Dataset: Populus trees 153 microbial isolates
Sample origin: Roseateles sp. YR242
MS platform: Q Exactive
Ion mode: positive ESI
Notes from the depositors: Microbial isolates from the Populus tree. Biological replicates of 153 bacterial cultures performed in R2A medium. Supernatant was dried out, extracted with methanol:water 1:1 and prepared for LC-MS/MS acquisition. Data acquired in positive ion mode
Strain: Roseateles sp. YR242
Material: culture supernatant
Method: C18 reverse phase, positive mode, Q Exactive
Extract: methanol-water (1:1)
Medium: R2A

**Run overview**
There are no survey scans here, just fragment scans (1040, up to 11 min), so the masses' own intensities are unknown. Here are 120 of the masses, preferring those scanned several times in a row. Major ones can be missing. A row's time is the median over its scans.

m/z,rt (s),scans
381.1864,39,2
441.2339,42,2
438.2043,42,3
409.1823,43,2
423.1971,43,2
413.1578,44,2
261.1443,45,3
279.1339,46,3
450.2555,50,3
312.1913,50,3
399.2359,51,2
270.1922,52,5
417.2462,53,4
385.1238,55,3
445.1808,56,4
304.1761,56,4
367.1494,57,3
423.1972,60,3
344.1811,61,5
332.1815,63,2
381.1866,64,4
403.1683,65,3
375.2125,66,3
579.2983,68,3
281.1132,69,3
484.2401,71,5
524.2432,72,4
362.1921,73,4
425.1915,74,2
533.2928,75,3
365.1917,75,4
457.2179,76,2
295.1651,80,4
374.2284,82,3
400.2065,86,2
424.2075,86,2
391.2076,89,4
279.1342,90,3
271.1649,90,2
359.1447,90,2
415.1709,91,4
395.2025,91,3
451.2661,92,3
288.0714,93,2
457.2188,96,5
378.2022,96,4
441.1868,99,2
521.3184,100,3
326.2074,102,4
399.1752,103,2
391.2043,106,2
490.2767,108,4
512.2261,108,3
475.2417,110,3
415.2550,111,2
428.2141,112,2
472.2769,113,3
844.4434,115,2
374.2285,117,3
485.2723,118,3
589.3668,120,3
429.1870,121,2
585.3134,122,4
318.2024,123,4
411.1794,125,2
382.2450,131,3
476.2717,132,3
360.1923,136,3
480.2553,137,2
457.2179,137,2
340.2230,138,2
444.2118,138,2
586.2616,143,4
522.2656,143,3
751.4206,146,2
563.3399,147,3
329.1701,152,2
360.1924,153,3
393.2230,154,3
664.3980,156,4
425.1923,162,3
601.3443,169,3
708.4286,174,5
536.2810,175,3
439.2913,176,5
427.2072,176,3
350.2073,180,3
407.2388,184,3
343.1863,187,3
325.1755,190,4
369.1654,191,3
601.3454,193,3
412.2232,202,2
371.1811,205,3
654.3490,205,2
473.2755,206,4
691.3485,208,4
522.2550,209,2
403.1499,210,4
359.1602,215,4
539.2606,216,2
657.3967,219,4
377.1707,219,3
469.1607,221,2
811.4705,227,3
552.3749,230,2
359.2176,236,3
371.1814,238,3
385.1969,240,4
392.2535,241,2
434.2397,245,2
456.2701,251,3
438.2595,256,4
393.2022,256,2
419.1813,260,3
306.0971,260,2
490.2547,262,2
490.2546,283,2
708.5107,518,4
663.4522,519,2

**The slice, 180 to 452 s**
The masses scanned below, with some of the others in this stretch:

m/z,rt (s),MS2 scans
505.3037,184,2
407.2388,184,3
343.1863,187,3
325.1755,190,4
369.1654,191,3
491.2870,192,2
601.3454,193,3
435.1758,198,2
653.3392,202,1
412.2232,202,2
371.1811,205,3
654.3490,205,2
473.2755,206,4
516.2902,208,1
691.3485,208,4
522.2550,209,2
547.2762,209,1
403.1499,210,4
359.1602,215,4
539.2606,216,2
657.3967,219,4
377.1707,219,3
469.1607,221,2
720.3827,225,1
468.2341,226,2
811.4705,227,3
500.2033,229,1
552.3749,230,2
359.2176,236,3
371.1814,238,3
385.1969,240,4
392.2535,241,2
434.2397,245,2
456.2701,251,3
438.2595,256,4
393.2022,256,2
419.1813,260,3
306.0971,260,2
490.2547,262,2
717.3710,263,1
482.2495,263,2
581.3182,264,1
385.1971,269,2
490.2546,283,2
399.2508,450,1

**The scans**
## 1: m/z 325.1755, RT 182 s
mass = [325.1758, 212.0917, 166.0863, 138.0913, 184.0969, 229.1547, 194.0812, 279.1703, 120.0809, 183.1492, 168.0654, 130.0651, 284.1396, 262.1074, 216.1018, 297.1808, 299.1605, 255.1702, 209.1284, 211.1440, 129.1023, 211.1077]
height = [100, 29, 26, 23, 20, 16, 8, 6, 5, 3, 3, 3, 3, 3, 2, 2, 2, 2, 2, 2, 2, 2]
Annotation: Fragments: 212.0917 C10H14NO4+, 184.0969 C9H14NO3+, 166.0863 C9H12NO2+, 138.0913 C8H12NO+. Ion formula probably C16H25N2O5+.

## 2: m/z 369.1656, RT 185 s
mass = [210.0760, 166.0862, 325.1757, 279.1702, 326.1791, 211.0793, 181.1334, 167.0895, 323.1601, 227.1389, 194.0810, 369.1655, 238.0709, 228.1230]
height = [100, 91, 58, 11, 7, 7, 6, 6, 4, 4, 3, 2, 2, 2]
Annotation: Fragment formulas: 325.1757 C16H25N2O5+, 323.1601 C16H23N2O5+, 279.1702 C15H23N2O3+, 210.0760 C10H12NO4+, 181.1334 C10H17N2O+, 166.0862 C9H12NO2+. Ion C17H25N2O7+, likely [M+H]+ of C17H24N2O7; structure open. Likely class: Carboxylic acids and derivatives.

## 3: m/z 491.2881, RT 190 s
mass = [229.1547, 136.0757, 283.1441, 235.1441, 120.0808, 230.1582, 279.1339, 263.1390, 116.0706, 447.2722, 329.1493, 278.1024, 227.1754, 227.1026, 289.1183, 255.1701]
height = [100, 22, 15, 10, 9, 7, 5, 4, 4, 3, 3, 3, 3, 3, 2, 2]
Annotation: Assigned product ions: 283.1441 C17H19N2O2+, 279.1339 C14H19N2O4+, 263.1390 C14H19N2O3+, 235.1441 C13H19N2O2+, 229.1547 C11H21N2O3+, 136.0757 C8H10NO+. Ion C25H39N4O6+, likely [M+H]+ of C25H38N4O6; structure open. Likely class: Carboxylic acids and derivatives.
Ranked candidates for C25H38N4O6 [M+H]+:
0.46 tyrosyl-l-valyl-l-prolyl-l-leucine, CC(C)CC(NC(=O)C1CCCN1C(=O)C(NC(=O)C(N)Cc1ccc(O)cc1)C(C)C)C(=O)O
0.09 CCC(C)C(NC(=O)C1CCCN1C(=O)C(NC(=O)C(N)Cc1ccc(O)cc1)C(C)C)C(=O)O (in silico)
0.45 not listed

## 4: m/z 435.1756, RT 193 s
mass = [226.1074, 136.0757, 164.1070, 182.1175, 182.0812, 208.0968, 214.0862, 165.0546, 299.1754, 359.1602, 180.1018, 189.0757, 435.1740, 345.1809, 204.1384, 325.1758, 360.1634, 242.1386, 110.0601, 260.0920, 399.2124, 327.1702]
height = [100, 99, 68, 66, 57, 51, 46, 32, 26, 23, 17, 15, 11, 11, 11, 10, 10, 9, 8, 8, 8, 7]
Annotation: Assigned product ions: 226.1074 C11H16NO4+, 208.0968 C11H14NO3+, 182.1175 C10H16NO2+, 182.0812 C9H12NO3+, 164.1070 C10H14NO+, 136.0757 C8H10NO+. Ion C21H27N2O8+, likely [M+H]+ of C21H26N2O8; structure open. Likely class: Carboxylic acids and derivatives.

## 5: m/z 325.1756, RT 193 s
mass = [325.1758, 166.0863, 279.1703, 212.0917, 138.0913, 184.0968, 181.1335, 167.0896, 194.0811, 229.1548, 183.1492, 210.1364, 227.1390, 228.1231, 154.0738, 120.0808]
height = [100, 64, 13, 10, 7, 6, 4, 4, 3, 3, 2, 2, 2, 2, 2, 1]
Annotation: Peaks explained: 279.1703 C15H23N2O3+, 212.0917 C10H14NO4+, 166.0863 C9H12NO2+. Ion formula probably C16H25N2O5+.

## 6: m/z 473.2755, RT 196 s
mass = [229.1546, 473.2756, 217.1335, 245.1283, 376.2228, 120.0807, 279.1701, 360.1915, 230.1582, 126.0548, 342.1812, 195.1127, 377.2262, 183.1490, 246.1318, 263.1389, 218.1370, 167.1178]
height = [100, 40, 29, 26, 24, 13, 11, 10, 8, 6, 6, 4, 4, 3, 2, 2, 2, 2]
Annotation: Fragment formulas: 376.2228 C20H30N3O4+, 245.1283 C14H17N2O2+, 229.1546 C11H21N2O3+, 217.1335 C13H17N2O+. Ion C25H37N4O5+, likely [M+H]+ of C25H36N4O5; structure open. Likely class: Polypeptides.
Ranked candidates for C25H36N4O5 [M+H]+:
0.19 CCC(C)C(NC(=O)C1CCCN1C(=O)C(Cc1ccccc1)NC(=O)C1CCCN1)C(=O)O (in silico)
0.03 CC(C)CC(NC(=O)C1CCCN1C(=O)C(Cc1ccccc1)NC(=O)C1CCCN1)C(=O)O (in silico)
0.78 not listed

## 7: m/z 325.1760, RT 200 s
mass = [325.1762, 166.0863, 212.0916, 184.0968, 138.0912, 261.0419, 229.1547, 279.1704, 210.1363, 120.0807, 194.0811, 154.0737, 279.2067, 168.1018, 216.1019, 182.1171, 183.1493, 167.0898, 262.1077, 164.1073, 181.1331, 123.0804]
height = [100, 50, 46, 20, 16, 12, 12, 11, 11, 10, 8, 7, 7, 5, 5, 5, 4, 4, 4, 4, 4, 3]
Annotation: Assigned ions: 279.1704 C15H23N2O3+, 229.1547 C11H21N2O3+, 212.0916 C10H14NO4+, 184.0968 C9H14NO3+, 166.0863 C9H12NO2+, 138.0912 C8H12NO+. Ion formula probably C16H25N2O5+.

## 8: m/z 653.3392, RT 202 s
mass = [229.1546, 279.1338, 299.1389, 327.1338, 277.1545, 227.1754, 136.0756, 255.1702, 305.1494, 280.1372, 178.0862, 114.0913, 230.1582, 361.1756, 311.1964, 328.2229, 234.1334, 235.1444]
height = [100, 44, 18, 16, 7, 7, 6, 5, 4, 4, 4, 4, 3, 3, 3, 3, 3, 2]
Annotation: Ion C31H49N4O11+, likely [M+H]+ of C31H48N4O11; structure open. This scan alone may not settle the call.

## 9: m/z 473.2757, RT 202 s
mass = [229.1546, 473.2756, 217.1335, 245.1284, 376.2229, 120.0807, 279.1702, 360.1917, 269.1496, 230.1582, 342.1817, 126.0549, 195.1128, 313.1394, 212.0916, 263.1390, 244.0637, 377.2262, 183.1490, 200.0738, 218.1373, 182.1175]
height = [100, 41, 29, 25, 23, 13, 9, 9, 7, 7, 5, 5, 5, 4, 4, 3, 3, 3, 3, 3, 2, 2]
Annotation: Assigned product ions: 376.2229 C20H30N3O4+, 360.1917 C19H26N3O4+, 279.1702 C15H23N2O3+, 245.1284 C14H17N2O2+, 229.1546 C11H21N2O3+, 217.1335 C13H17N2O+. Ion C25H37N4O5+, likely [M+H]+ of C25H36N4O5; structure open. Likely class: Polypeptides.

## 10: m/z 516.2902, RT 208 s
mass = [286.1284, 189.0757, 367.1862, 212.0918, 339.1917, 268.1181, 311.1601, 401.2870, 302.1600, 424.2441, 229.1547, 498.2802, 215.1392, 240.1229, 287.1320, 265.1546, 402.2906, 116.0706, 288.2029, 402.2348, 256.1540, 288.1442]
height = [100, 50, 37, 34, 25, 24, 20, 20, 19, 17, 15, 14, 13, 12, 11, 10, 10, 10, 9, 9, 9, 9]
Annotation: Assigned product ions: 367.1862 C18H27N2O6+, 339.1917 C17H27N2O5+, 286.1284 C13H20NO6+, 268.1181 C13H18NO5+, 212.0918 C10H14NO4+, 189.0757 C8H13O5+. Ion C24H42N3O9+, likely [M+H]+ of C24H41N3O9; structure open.

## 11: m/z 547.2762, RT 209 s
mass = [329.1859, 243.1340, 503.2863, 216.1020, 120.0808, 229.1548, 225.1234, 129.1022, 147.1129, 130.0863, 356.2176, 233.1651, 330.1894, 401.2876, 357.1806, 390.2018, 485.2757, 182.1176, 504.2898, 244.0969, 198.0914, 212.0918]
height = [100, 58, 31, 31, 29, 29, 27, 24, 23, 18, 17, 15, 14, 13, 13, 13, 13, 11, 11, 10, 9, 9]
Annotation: Formula candidates: C27H39N4O8+ 0.19. Neutral losses: CO2 to 503.2863. Small ions: 147.1129 C6H15N2O2+, 130.0863 C6H12NO2+.

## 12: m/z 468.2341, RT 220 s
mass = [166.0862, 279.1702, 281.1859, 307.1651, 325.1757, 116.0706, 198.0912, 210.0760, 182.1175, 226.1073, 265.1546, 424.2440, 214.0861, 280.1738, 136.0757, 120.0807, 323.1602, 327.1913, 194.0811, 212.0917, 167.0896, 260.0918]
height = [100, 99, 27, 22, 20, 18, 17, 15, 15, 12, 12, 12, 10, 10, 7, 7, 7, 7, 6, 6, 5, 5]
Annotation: Ion C22H34N3O8+, likely [M+NH4]+ of C22H30N2O8; structure open. This scan alone may not settle the call.

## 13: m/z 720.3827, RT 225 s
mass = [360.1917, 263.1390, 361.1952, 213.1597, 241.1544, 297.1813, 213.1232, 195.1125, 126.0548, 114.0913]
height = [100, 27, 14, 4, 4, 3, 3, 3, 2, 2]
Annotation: Assigned product ions: 360.1917 C19H26N3O4+, 263.1390 C14H19N2O3+, 213.1597 C11H21N2O2+. Ion formula probably C35H54N5O11+.

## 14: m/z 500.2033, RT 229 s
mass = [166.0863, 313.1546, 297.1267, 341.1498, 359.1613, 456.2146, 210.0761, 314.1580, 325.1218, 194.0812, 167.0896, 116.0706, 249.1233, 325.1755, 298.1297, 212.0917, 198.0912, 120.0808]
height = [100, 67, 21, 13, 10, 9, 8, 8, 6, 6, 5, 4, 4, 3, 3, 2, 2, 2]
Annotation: Formula candidates: C25H30N3O8+ 0.43.

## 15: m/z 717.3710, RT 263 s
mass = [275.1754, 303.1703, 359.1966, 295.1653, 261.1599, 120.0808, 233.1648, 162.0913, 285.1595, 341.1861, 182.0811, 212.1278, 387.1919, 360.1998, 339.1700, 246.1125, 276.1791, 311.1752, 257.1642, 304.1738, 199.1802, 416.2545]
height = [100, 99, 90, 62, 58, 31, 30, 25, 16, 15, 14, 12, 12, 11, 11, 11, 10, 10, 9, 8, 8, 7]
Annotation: Formula candidates: C36H53N4O11+ 0.10.

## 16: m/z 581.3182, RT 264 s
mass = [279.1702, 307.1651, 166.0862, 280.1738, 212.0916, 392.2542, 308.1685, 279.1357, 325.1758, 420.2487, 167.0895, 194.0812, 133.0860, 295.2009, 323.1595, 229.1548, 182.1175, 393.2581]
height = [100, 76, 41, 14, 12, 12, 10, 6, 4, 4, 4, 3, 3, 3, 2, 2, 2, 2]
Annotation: Ion formula probably C26H46N4NaO9+. Another ion of the same compound would help confirm this.

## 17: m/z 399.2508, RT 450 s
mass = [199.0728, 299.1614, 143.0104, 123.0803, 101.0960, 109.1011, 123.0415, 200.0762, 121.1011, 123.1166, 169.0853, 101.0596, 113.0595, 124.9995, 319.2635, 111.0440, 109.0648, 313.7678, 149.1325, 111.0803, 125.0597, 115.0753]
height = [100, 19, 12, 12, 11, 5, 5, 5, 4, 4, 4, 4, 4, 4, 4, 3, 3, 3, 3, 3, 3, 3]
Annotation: Fragments: 299.1614 C12H28O6P+, 199.0728 C6H16O5P+, 143.0104 C2H8O5P+, 123.0803 C8H11O+. Likely Tri(butoxyethyl)phosphate, CCCCOCCOP(=O)(OCCOCCCC)OCCOCCCC (C18H39O7P, [M+H]+). Likely class: Organic phosphoric acids and derivatives.
Ranked candidates for C18H39O7P [M+H]+:
0.90 Tri(butoxyethyl)phosphate, CCCCOCCOP(=O)(OCCOCCCC)OCCOCCCC
0.10 not listed

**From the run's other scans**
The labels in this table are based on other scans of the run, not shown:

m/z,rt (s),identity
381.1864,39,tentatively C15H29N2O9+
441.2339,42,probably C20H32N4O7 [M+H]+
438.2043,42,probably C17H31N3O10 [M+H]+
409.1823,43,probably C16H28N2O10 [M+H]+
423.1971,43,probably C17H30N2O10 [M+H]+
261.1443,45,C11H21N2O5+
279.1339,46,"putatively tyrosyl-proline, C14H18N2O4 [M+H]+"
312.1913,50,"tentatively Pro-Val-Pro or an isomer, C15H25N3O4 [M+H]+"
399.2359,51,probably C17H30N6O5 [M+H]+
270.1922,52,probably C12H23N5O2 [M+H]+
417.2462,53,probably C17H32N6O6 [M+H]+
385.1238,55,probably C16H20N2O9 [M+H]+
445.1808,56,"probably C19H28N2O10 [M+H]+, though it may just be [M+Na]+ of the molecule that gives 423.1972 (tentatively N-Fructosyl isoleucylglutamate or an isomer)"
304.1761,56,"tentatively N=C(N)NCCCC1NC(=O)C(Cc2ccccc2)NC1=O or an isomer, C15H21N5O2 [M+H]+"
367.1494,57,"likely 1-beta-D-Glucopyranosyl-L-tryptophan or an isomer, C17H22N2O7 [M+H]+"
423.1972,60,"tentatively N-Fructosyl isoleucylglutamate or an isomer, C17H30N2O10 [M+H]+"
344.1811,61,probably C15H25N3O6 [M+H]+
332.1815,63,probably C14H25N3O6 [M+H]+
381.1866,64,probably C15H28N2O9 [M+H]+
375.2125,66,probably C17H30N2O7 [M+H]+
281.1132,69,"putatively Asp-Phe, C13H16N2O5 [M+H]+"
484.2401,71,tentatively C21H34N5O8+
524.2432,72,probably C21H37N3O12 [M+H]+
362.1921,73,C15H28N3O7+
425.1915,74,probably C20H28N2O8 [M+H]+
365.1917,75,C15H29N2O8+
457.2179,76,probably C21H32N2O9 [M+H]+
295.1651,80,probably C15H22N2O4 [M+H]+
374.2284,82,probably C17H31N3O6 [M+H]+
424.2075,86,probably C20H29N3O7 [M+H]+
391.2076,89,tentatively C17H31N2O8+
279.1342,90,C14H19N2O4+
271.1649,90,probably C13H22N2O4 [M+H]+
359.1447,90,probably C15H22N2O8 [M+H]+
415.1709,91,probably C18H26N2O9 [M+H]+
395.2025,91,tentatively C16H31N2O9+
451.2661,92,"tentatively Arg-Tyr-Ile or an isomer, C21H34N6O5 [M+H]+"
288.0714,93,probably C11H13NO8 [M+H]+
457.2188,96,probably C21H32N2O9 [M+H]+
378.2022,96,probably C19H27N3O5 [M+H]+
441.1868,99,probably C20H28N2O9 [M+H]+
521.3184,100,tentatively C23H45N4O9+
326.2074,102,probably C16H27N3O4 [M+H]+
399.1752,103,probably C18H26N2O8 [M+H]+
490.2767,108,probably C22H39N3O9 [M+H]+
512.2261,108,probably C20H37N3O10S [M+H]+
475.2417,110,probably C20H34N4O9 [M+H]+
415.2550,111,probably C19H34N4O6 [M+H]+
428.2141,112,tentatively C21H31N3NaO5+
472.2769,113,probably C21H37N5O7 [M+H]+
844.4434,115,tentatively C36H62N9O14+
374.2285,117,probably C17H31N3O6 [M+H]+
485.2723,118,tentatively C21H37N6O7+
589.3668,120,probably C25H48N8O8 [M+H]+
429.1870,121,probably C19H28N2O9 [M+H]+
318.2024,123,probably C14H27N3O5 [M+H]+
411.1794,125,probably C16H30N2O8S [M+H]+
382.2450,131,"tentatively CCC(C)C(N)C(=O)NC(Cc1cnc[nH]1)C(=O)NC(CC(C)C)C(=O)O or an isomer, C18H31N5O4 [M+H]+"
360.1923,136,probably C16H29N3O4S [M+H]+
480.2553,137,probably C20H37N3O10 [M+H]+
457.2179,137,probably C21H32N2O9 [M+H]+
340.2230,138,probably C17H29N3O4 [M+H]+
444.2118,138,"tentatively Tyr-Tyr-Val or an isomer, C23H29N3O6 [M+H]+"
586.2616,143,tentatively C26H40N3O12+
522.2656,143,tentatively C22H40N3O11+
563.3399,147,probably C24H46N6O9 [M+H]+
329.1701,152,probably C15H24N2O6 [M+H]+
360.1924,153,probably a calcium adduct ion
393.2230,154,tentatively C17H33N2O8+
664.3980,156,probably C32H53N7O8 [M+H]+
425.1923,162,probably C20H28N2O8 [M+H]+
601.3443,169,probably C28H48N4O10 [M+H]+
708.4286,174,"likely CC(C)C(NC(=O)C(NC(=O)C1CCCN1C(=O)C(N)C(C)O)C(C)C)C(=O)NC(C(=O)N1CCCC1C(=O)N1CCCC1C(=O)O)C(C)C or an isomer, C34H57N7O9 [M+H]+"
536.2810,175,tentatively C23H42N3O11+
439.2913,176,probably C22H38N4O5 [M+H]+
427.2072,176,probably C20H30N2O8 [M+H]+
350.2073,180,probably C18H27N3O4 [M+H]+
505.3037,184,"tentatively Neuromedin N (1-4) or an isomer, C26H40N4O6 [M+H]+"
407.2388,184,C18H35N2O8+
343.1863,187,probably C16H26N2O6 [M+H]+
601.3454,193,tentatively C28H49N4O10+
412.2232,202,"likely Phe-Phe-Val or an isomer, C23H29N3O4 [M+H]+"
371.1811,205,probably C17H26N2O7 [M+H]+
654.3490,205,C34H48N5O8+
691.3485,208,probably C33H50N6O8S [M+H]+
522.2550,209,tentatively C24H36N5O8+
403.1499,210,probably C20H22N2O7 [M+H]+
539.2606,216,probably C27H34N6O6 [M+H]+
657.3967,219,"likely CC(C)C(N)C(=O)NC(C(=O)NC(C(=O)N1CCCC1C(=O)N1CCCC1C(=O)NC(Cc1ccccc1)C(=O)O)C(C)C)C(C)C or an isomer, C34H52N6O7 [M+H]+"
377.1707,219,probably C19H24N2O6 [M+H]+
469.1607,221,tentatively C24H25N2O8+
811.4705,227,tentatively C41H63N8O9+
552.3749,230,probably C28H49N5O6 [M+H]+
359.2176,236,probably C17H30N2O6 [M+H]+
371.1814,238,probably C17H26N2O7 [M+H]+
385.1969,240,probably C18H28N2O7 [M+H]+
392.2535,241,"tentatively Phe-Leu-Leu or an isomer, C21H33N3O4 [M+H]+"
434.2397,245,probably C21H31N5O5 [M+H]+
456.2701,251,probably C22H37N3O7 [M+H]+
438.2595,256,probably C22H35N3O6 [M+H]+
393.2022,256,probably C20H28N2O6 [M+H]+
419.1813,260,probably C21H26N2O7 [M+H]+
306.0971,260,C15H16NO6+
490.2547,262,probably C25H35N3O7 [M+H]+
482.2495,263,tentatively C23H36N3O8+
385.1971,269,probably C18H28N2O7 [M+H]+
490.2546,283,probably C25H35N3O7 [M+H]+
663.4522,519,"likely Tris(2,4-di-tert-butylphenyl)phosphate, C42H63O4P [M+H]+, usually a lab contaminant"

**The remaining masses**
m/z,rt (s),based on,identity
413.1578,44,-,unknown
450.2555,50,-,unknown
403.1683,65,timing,probably [M+Na]+ of the molecule that gives 381.1866 (C15H28N2O9)
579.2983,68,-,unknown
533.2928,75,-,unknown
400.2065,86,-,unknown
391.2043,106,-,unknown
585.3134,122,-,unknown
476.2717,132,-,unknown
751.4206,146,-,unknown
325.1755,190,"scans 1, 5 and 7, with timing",probably [M+H-H2O]+ of the molecule that gives 343.1863 (C16H26N2O6)
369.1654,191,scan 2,probably C17H24N2O7 [M+H]+
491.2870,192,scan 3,probably C25H38N4O6 [M+H]+
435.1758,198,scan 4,probably C21H26N2O8 [M+H]+
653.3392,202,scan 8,probably C31H48N4O11 [M+H]+
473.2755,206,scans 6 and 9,probably C25H36N4O5 [M+H]+
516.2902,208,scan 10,probably C24H41N3O9 [M+H]+
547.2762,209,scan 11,unknown
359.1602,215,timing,probably [M+H-H2O]+ of the molecule that gives 377.1707 (C19H24N2O6)
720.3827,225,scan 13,tentatively C35H54N5O11+
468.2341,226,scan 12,probably C22H30N2O8 [M+NH4]+
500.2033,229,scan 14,unknown
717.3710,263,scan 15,unknown
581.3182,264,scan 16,tentatively C26H46N4NaO9+
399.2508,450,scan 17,"likely Tri(butoxyethyl)phosphate, C18H39O7P [M+H]+, usually a lab contaminant"
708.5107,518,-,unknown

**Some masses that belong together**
- At 64 s, 2 masses probably come from one molecule, C15H28N2O9: 381.1866 [M+H]+ and 403.1683 [M+Na]+.
- At 187 s, 2 masses probably come from one molecule, C16H26N2O6: 343.1863 [M+H]+ and 325.1755 [M+H-H2O]+.
- At 219 s, 2 masses probably come from one molecule, C19H24N2O6: 377.1707 [M+H]+ and 359.1602 [M+H-H2O]+.